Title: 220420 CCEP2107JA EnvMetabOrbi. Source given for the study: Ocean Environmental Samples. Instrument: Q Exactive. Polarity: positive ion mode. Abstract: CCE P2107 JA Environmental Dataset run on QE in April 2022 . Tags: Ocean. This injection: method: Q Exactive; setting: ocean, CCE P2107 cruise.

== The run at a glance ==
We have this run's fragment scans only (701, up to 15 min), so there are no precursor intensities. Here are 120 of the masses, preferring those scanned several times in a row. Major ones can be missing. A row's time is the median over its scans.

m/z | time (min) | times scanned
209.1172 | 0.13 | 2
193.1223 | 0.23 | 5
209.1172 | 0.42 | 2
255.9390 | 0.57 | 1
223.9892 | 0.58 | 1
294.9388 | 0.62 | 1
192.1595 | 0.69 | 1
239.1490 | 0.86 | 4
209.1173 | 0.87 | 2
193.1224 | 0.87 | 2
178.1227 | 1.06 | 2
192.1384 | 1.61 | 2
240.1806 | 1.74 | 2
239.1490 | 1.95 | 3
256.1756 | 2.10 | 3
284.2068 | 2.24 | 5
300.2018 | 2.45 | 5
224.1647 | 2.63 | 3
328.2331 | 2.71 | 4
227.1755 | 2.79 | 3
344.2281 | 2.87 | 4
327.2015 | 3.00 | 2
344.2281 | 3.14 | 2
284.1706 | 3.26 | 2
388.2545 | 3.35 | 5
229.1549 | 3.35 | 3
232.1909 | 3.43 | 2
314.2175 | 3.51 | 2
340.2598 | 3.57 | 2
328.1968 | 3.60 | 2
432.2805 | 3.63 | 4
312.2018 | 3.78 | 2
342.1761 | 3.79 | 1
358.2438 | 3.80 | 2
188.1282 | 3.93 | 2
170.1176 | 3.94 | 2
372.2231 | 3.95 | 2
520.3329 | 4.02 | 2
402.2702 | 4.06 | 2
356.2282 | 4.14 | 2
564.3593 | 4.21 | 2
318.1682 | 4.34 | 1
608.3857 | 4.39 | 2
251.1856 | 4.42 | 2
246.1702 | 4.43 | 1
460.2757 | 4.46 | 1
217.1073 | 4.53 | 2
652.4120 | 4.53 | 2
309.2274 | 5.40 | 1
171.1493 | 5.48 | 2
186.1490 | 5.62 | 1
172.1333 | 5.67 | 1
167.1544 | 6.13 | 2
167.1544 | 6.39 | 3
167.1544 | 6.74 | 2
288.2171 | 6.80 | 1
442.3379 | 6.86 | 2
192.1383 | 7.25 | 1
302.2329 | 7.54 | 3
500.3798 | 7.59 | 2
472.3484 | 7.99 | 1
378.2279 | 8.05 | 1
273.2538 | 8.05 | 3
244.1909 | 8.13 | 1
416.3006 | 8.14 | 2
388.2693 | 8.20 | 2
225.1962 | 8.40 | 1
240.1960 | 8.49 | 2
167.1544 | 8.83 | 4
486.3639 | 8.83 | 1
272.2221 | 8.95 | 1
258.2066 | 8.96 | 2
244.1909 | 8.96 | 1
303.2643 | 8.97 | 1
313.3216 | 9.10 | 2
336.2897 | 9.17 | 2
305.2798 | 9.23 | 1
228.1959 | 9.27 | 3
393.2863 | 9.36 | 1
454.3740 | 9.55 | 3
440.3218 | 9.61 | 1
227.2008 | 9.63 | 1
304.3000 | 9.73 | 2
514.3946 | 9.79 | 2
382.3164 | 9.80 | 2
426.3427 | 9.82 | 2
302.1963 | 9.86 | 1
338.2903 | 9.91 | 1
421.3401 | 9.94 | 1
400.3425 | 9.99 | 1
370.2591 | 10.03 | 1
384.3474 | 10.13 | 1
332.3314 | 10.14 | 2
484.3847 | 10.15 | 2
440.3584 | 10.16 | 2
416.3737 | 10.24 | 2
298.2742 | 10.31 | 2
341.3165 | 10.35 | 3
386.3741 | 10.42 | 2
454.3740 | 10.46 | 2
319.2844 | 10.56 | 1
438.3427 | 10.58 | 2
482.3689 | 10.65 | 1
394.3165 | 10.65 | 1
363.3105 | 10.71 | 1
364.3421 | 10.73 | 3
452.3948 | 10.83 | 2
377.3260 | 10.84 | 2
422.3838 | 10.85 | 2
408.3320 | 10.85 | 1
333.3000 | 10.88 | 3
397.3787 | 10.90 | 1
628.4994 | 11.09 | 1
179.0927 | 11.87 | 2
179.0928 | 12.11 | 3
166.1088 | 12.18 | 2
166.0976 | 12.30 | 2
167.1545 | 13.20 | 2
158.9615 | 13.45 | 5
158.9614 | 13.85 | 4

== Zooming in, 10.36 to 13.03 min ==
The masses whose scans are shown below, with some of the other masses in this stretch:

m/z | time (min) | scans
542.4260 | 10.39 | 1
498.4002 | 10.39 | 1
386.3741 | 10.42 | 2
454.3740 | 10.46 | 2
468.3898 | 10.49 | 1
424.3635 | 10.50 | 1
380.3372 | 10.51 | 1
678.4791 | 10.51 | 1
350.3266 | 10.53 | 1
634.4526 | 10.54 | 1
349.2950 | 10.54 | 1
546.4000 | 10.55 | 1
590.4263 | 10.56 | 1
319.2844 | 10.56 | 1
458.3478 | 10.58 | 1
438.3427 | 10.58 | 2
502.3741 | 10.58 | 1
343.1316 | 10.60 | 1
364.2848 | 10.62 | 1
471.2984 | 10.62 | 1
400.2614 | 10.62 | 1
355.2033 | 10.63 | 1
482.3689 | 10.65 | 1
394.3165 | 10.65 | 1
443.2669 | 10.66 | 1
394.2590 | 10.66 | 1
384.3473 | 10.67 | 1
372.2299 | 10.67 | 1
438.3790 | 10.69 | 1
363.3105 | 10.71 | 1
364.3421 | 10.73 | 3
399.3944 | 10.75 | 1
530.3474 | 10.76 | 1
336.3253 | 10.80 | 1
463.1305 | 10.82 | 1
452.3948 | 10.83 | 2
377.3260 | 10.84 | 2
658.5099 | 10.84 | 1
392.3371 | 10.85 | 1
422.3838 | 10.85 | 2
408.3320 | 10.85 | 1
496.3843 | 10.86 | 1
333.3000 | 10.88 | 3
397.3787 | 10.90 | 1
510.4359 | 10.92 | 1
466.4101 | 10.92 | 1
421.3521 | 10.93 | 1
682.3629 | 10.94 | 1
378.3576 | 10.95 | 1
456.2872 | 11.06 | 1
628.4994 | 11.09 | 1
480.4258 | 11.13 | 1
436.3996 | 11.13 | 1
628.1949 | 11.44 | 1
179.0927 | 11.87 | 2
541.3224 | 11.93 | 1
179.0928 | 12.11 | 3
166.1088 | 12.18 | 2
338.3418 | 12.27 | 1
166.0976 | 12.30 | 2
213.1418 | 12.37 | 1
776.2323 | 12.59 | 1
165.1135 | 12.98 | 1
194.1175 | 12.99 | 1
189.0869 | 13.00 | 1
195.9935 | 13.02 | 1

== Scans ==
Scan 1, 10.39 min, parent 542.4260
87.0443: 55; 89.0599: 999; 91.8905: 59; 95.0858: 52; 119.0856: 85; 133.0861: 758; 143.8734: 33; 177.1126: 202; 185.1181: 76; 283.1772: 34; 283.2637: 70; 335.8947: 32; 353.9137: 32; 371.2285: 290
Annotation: Likely formula C27H56O9 ([M+NH4]+, ion C27H60NO9+). Class: Organooxygen compounds.
Candidates for C27H56O9 [M+NH4]+, with the chance of each: CCCCCCCCCCCOCCOCCOCCOCCOCCOCCOCCOCCO (0.18) | CCCCCCCCCC(C)OCCOCCOCCOCCOCCOCCOCCOCCO (in silico) (0.10) | CCCCCCCCC(CC)OCCOCCOCCOCCOCCOCCOCCOCCO (in silico) (0.04) | other (0.68)
Peak assignments: 87.0443 = C4H7O2+ | 89.0599 = C4H9O2+ | 95.0858 = C7H11+ | 119.0856 = C9H11+ | 133.0861 = C6H13O3+ | 177.1126 = C8H17O4+ | 185.1181 = C10H17O3+ | 283.2637 = C18H35O2+ | 371.2285 = C16H35O9+

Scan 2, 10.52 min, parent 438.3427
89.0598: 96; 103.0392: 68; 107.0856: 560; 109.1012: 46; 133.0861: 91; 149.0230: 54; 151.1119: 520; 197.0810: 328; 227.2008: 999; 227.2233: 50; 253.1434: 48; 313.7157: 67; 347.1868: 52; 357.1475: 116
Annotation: Tentatively CCCCCCCCCCCC(=O)OCCOCCOCCOCCOCCO or a related isomer (C22H44O7, [M+NH4]+). A better scan would help confirm this.
Candidates for C22H44O7 [M+NH4]+, with the chance of each: CCCCCCCCCCCC(=O)OCCOCCOCCOCCOCCO (0.35) | other (0.65)
Peak assignments: 89.0598 = C4H9O2+ | 103.0392 = C4H7O3+ | 107.0856 = C8H11+ | 109.1012 = C8H13+ | 133.0861 = C6H13O3+ | 151.1119 = C10H15O+ | 197.0810 = C10H13O4+ | 227.2008 = C14H27O2+

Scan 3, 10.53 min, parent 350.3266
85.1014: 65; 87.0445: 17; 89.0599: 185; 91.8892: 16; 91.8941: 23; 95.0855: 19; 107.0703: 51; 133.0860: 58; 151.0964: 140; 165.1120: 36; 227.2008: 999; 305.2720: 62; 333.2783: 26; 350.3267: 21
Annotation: The ion is C19H44NO4+. A better scan would help confirm this. Some main peaks are unassigned, so the spectrum may be mixed.

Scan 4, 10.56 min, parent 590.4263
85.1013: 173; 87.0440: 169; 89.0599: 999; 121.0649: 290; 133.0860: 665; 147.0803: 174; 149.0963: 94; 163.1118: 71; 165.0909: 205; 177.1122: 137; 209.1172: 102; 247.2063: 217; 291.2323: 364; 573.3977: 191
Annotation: Tentatively CCCCCCCCCc1ccc(OCCOCCOCCOCCOCCOCCOCCOCCO)cc1 or a related isomer (C31H56O9, [M+NH4]+). Class: Phenol ethers.
Candidates for C31H56O9 [M+NH4]+, with the chance of each: CCCCCCCCCc1ccc(OCCOCCOCCOCCOCCOCCOCCOCCO)cc1 (0.30) | CCCCCCC(C)(C)c1ccc(OCCOCCOCCOCCOCCOCCOCCOCCO)cc1 (0.20) | other (0.50)
Peak assignments: 85.1013 = C6H13+ | 87.0440 = C4H7O2+ | 121.0649 = C8H9O+ | 147.0803 = C10H11O+ | 149.0963 = C10H13O+ | 163.1118 = C11H15O+ | 165.0909 = C10H13O2+ | 209.1172 = C12H17O3+ | 247.2063 = C17H27O+ | 291.2323 = C19H31O2+

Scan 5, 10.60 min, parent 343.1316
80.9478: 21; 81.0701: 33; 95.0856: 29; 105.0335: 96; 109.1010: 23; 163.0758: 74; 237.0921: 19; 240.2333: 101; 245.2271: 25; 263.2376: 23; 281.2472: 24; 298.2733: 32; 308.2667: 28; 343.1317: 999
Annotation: By mass alone: 109.1010 C8H13+, 95.0856 C7H11+, 81.0701 C6H9+.

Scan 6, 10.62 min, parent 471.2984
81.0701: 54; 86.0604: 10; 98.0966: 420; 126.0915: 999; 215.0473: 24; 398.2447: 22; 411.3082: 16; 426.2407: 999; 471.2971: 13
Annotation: Mass differences fit C2H7N to 426.2407. Ranked ion formulas (unconfirmed): C23H40FN4O5+ 0.83; C24H44N2O5P+ 0.13. If right, neutral C23H39FN4O5, [M+H]+. Under C23H40FN4O5+: fragments: 426.2407 C21H33FN3O5+, 126.0915 C7H12NO+, 98.0966 C6H12N+, 81.0701 C6H9+.

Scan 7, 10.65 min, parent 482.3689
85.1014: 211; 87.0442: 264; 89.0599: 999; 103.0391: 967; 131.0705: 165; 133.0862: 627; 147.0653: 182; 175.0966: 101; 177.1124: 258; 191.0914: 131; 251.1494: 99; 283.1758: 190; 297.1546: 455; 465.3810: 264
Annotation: Likely formula C24H48O8 ([M+NH4]+, ion C24H52NO8+).
Candidates for C24H48O8 [M+NH4]+, with the chance of each: 3,6,9,12,15,18-Hexaoxatriacontanoic acid, CCCCCCCCCCCCOCCOCCOCCOCCOCCOCC(=O)O (0.24) | other (0.76)
Peak assignments: 85.1014 = C6H13+ | 87.0442 = C4H7O2+ | 89.0599 = C4H9O2+ | 103.0391 = C4H7O3+ | 131.0705 = C6H11O3+ | 133.0862 = C6H13O3+ | 147.0653 = C6H11O4+ | 175.0966 = C8H15O4+ | 177.1124 = C8H17O4+ | 191.0914 = C8H15O5+ | 251.1494 = C11H23O6+ | 283.1758 = C12H27O7+ | 297.1546 = C12H25O8+

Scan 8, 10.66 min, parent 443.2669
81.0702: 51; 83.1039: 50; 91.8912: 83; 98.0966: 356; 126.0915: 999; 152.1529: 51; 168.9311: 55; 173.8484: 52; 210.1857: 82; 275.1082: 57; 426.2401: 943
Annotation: Mass differences fit NH3 to 426.2401. Ranked ion formulas (unconfirmed): C27H36N2NaO2+ 0.55; C23H40ClN2O4+ 0.10. If right, neutral C27H36N2O2, [M+Na]+. Under C27H36N2NaO2+: fragments: 426.2401 C27H33NNaO2+, 210.1857 C13H24NO+, 126.0915 C7H12NO+, 98.0966 C6H12N+, 81.0702 C6H9+.

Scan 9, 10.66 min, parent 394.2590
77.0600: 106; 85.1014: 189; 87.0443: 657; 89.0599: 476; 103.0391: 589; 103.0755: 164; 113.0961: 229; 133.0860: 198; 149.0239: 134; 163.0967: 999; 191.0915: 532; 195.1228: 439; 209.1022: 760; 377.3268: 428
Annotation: Ion formula probably C22H36NO5+.
Peak assignments: 77.0600 = C3H9O2+ | 85.1014 = C6H13+ | 87.0443 = C4H7O2+ | 103.0391 = C4H7O3+ | 103.0755 = C5H11O2+ | 113.0961 = C7H13O+ | 149.0239 = C8H5O3+ | 163.0967 = C7H15O4+ | 191.0915 = C8H15O5+ | 195.1228 = C8H19O5+

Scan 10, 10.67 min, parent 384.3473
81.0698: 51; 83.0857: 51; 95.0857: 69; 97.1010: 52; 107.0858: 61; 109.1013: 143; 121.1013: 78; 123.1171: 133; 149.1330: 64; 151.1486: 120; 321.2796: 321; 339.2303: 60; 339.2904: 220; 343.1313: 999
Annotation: Ion formula probably C23H46NO3+. Some main peaks are unassigned, so the spectrum may be mixed.

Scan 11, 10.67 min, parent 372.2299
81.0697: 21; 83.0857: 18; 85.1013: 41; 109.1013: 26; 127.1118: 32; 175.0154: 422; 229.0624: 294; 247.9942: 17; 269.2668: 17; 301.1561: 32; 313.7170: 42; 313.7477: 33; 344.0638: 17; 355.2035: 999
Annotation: Ion formula probably C19H35NO4P+. This ion alone may not settle the call.
Peak assignments: 85.1013 = C6H13+ | 175.0154 = C6H8O4P+ | 229.0624 = C10H14O4P+ | 355.2035 = C19H32O4P+ loss of NH3

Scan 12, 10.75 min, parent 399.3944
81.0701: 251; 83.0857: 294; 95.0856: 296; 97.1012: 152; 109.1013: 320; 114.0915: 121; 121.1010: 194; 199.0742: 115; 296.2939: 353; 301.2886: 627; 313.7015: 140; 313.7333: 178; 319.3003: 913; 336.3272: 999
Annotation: By mass alone: 121.1010 C9H13+, 114.0915 C6H12NO+, 109.1013 C8H13+, 97.1012 C7H13+, 95.0856 C7H11+, 83.0857 C6H11+, 81.0701 C6H9+. Ranked ion formulas (unconfirmed): C24H51N2O2+ 0.16.

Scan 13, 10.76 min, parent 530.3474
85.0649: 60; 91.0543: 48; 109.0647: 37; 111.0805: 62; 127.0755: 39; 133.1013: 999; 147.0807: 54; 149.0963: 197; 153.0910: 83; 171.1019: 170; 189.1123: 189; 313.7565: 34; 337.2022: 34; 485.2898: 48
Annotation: Likely formula C31H44O6 ([M+NH4]+, ion C31H48NO6+). Class: Benzene and substituted derivatives.
Peak assignments: 85.0649 = C5H9O+ | 91.0543 = C7H7+ | 111.0805 = C7H11O+ | 133.1013 = C10H13+ | 147.0807 = C10H11O+ | 149.0963 = C10H13O+ | 153.0910 = C9H13O2+ | 171.1019 = C9H15O3+ | 189.1123 = C9H17O4+ | 485.2898 = C29H41O6+ loss of C2H7N

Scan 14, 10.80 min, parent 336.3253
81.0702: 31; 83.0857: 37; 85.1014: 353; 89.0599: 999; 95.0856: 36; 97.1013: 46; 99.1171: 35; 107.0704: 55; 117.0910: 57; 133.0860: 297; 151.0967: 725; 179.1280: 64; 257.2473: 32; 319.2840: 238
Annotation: Ion formula probably C22H42NO+. May be an in-source fragment. Some main peaks are unassigned, so the spectrum may be mixed.

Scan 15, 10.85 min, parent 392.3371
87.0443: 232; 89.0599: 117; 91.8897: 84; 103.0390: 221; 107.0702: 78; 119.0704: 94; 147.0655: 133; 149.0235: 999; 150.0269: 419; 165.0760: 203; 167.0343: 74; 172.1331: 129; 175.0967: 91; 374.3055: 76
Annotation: By mass alone: 172.1331 C9H18NO2+, 165.0760 C6H13O5+, 147.0655 C6H11O4+, 119.0704 C5H11O3+, 107.0702 C4H11O3+, 103.0390 C4H7O3+, 89.0599 C4H9O2+, 87.0443 C4H7O2+.

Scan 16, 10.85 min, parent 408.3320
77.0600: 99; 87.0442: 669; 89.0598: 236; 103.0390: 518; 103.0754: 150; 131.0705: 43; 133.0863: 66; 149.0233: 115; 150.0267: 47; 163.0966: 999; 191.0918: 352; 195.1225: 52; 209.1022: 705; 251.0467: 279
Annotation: Likely formula C21H42O6 ([M+NH4]+, ion C21H46NO6+).
Peak assignments: 77.0600 = C3H9O2+ | 87.0442 = C4H7O2+ | 103.0390 = C4H7O3+ | 103.0754 = C5H11O2+ | 131.0705 = C6H11O3+ | 163.0966 = C7H15O4+ | 191.0918 = C8H15O5+ | 195.1225 = C8H19O5+ | 209.1022 = C8H17O6+

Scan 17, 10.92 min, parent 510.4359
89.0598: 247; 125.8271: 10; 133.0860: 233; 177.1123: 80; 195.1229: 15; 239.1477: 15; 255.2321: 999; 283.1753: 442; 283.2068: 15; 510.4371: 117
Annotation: Tentatively CCCCCCCCCCCCCCCOCCOCCOCCOCCOCCOCCO or a related isomer (C27H56O7, [M+NH4]+).
Peak assignments: 255.2321 = C16H31O2+ | 283.1753 = C12H27O7+ | 510.4371 = C27H60NO7+ precursor

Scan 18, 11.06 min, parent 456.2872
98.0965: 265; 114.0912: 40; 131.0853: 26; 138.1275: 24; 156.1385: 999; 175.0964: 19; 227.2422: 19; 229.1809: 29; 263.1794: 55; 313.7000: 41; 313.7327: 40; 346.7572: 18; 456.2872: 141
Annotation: By mass alone: 156.1385 C9H18NO+, 98.0965 C6H12N+. Ranked ion formulas (unconfirmed): C24H43NO5P+ 0.33.

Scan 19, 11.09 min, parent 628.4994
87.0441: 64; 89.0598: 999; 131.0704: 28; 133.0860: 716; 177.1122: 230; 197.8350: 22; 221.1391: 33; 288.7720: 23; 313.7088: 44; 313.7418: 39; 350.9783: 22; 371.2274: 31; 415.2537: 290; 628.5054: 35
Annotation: Tentatively CCCCCCCCCCCCCCOCCOCCOCCOCCOCCOCCOCCOCCOCCO or a related isomer (C32H66O10, [M+NH4]+).
Peak assignments: 87.0441 = C4H7O2+ | 89.0598 = C4H9O2+ | 133.0860 = C6H13O3+ | 177.1122 = C8H17O4+ | 415.2537 = C18H39O10+ | 628.5054 = C32H70NO10+ precursor

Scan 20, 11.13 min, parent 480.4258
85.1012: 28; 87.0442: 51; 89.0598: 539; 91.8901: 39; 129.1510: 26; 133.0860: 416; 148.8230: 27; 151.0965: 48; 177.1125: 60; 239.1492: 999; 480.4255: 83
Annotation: Tentatively 2-[2-[2-[2-(2-hexadecoxyethoxy)ethoxy]ethoxy]ethoxy]ethanol, CCCCCCCCCCCCCCCCOCCOCCOCCOCCOCCO or a related isomer (C26H54O6, [M+NH4]+). Class: Organooxygen compounds.
Peak assignments: 87.0442 = C4H7O2+ | 151.0965 = C6H15O4+ | 239.1492 = C10H23O6+ | 480.4255 = C26H58NO6+ precursor

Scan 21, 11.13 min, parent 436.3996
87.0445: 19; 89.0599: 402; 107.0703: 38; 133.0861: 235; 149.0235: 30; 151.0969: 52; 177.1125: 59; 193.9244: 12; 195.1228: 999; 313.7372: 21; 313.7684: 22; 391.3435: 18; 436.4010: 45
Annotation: Tentatively 2-[2-[2-(2-hexadecoxyethoxy)ethoxy]ethoxy]ethanol, CCCCCCCCCCCCCCCCOCCOCCOCCOCCO or a related isomer (C24H50O5, [M+NH4]+). Class: Organooxygen compounds.
Peak assignments: 151.0969 = C6H15O4+ | 195.1228 = C8H19O5+ | 436.4010 = C24H54NO5+ precursor

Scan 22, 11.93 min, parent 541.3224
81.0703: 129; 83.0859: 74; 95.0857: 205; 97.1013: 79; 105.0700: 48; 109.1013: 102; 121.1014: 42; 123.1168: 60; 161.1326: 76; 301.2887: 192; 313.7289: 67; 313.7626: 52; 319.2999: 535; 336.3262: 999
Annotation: By mass alone: 161.1326 C12H17+, 123.1168 C9H15+, 109.1013 C8H13+, 97.1013 C7H13+, 95.0857 C7H11+, 83.0859 C6H11+, 81.0703 C6H9+.

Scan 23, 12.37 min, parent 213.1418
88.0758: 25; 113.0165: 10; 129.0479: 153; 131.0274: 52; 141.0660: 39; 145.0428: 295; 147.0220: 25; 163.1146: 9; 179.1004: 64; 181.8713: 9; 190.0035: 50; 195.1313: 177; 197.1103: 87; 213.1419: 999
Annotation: Mass differences fit H2O to 195.1313.

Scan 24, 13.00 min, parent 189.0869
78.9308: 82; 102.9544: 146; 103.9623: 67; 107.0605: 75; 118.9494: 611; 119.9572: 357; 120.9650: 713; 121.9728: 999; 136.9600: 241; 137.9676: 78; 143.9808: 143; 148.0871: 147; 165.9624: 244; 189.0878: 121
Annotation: No confident match or formula.

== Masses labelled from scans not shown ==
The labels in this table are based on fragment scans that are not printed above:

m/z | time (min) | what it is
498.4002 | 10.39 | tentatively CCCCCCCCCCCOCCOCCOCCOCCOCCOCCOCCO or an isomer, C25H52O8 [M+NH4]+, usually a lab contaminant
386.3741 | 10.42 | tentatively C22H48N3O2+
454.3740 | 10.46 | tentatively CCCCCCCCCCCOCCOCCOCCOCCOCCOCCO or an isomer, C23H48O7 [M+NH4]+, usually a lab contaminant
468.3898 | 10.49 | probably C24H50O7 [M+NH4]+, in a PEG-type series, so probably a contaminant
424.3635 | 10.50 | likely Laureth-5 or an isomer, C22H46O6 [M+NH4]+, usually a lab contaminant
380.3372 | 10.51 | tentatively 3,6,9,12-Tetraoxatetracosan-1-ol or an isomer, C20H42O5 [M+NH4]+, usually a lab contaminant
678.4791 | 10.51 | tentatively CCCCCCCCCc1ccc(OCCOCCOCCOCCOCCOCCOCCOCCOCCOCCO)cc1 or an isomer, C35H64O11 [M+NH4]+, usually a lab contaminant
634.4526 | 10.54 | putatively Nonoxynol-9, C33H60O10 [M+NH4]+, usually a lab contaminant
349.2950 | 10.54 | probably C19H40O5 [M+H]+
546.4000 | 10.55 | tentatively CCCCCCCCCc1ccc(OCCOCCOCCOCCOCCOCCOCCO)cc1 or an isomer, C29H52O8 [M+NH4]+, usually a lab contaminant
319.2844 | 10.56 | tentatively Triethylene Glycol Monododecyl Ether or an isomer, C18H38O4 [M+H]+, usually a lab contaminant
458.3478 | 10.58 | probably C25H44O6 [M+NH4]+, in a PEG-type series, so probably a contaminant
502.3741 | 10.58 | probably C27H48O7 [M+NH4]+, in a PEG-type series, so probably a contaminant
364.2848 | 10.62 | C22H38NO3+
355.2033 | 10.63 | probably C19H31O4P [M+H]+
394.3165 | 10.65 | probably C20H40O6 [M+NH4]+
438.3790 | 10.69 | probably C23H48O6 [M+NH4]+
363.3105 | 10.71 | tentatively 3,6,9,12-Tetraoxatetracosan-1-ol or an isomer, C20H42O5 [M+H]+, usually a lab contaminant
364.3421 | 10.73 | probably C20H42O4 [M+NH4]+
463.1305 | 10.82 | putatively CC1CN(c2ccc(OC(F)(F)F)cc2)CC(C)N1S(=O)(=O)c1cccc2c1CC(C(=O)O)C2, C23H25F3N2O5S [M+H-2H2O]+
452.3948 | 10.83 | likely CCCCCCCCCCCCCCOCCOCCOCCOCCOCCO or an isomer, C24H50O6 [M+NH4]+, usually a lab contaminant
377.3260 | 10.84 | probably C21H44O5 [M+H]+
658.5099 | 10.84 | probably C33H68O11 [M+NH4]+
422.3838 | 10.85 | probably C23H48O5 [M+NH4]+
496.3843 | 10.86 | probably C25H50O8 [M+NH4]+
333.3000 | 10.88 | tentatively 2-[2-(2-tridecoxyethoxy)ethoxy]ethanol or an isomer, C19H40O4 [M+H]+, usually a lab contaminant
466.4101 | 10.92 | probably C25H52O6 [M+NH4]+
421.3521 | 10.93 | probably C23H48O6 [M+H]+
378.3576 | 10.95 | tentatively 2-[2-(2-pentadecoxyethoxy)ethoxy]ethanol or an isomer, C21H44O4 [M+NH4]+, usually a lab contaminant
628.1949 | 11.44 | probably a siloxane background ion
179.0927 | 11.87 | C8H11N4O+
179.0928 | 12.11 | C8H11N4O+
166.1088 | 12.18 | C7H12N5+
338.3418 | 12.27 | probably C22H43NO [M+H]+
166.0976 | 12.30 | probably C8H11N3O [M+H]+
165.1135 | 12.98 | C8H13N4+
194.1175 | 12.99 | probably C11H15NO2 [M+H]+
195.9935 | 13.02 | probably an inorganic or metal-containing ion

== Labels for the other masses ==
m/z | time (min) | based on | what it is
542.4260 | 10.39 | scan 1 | probably C27H56O9 [M+NH4]+
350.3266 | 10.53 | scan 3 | probably C19H44NO4+ (the spectrum may be mixed)
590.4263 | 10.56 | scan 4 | tentatively CCCCCCCCCc1ccc(OCCOCCOCCOCCOCCOCCOCCOCCO)cc1 or an isomer, C31H56O9 [M+NH4]+, usually a lab contaminant
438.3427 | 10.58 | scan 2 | tentatively CCCCCCCCCCCC(=O)OCCOCCOCCOCCOCCO or an isomer, C22H44O7 [M+NH4]+, usually a lab contaminant
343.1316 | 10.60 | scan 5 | no label
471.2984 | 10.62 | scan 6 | no label
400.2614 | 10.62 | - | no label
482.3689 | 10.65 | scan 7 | probably C24H48O8 [M+NH4]+
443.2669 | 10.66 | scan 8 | no label
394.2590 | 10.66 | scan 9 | tentatively C22H36NO5+
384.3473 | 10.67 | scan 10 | tentatively C23H46NO3+ (the spectrum may be mixed)
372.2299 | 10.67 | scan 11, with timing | probably [M+NH4]+ of the molecule that gives 355.2033 (C19H31O4P)
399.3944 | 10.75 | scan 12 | no label
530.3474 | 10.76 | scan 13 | probably C31H44O6 [M+NH4]+
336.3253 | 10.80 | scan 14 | tentatively C22H42NO+ (the spectrum may be mixed)
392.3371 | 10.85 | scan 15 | no label
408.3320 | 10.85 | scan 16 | probably C21H42O6 [M+NH4]+
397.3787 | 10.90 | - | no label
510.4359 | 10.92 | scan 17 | tentatively CCCCCCCCCCCCCCCOCCOCCOCCOCCOCCOCCO or an isomer, C27H56O7 [M+NH4]+, usually a lab contaminant
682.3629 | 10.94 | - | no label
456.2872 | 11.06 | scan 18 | no label
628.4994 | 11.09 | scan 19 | tentatively CCCCCCCCCCCCCCOCCOCCOCCOCCOCCOCCOCCOCCOCCO or an isomer, C32H66O10 [M+NH4]+, usually a lab contaminant
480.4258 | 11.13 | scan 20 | tentatively 2-[2-[2-[2-(2-hexadecoxyethoxy)ethoxy]ethoxy]ethoxy]ethanol or an isomer, C26H54O6 [M+NH4]+, usually a lab contaminant
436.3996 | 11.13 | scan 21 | tentatively 2-[2-[2-(2-hexadecoxyethoxy)ethoxy]ethoxy]ethanol or an isomer, C24H50O5 [M+NH4]+, usually a lab contaminant
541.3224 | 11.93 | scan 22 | no label
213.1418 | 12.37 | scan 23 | no label
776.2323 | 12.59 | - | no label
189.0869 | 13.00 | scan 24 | no label

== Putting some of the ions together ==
- At 10.63 min, 2 masses probably come from one molecule, C19H31O4P: 355.2033 [M+H]+ and 372.2299 [M+NH4]+.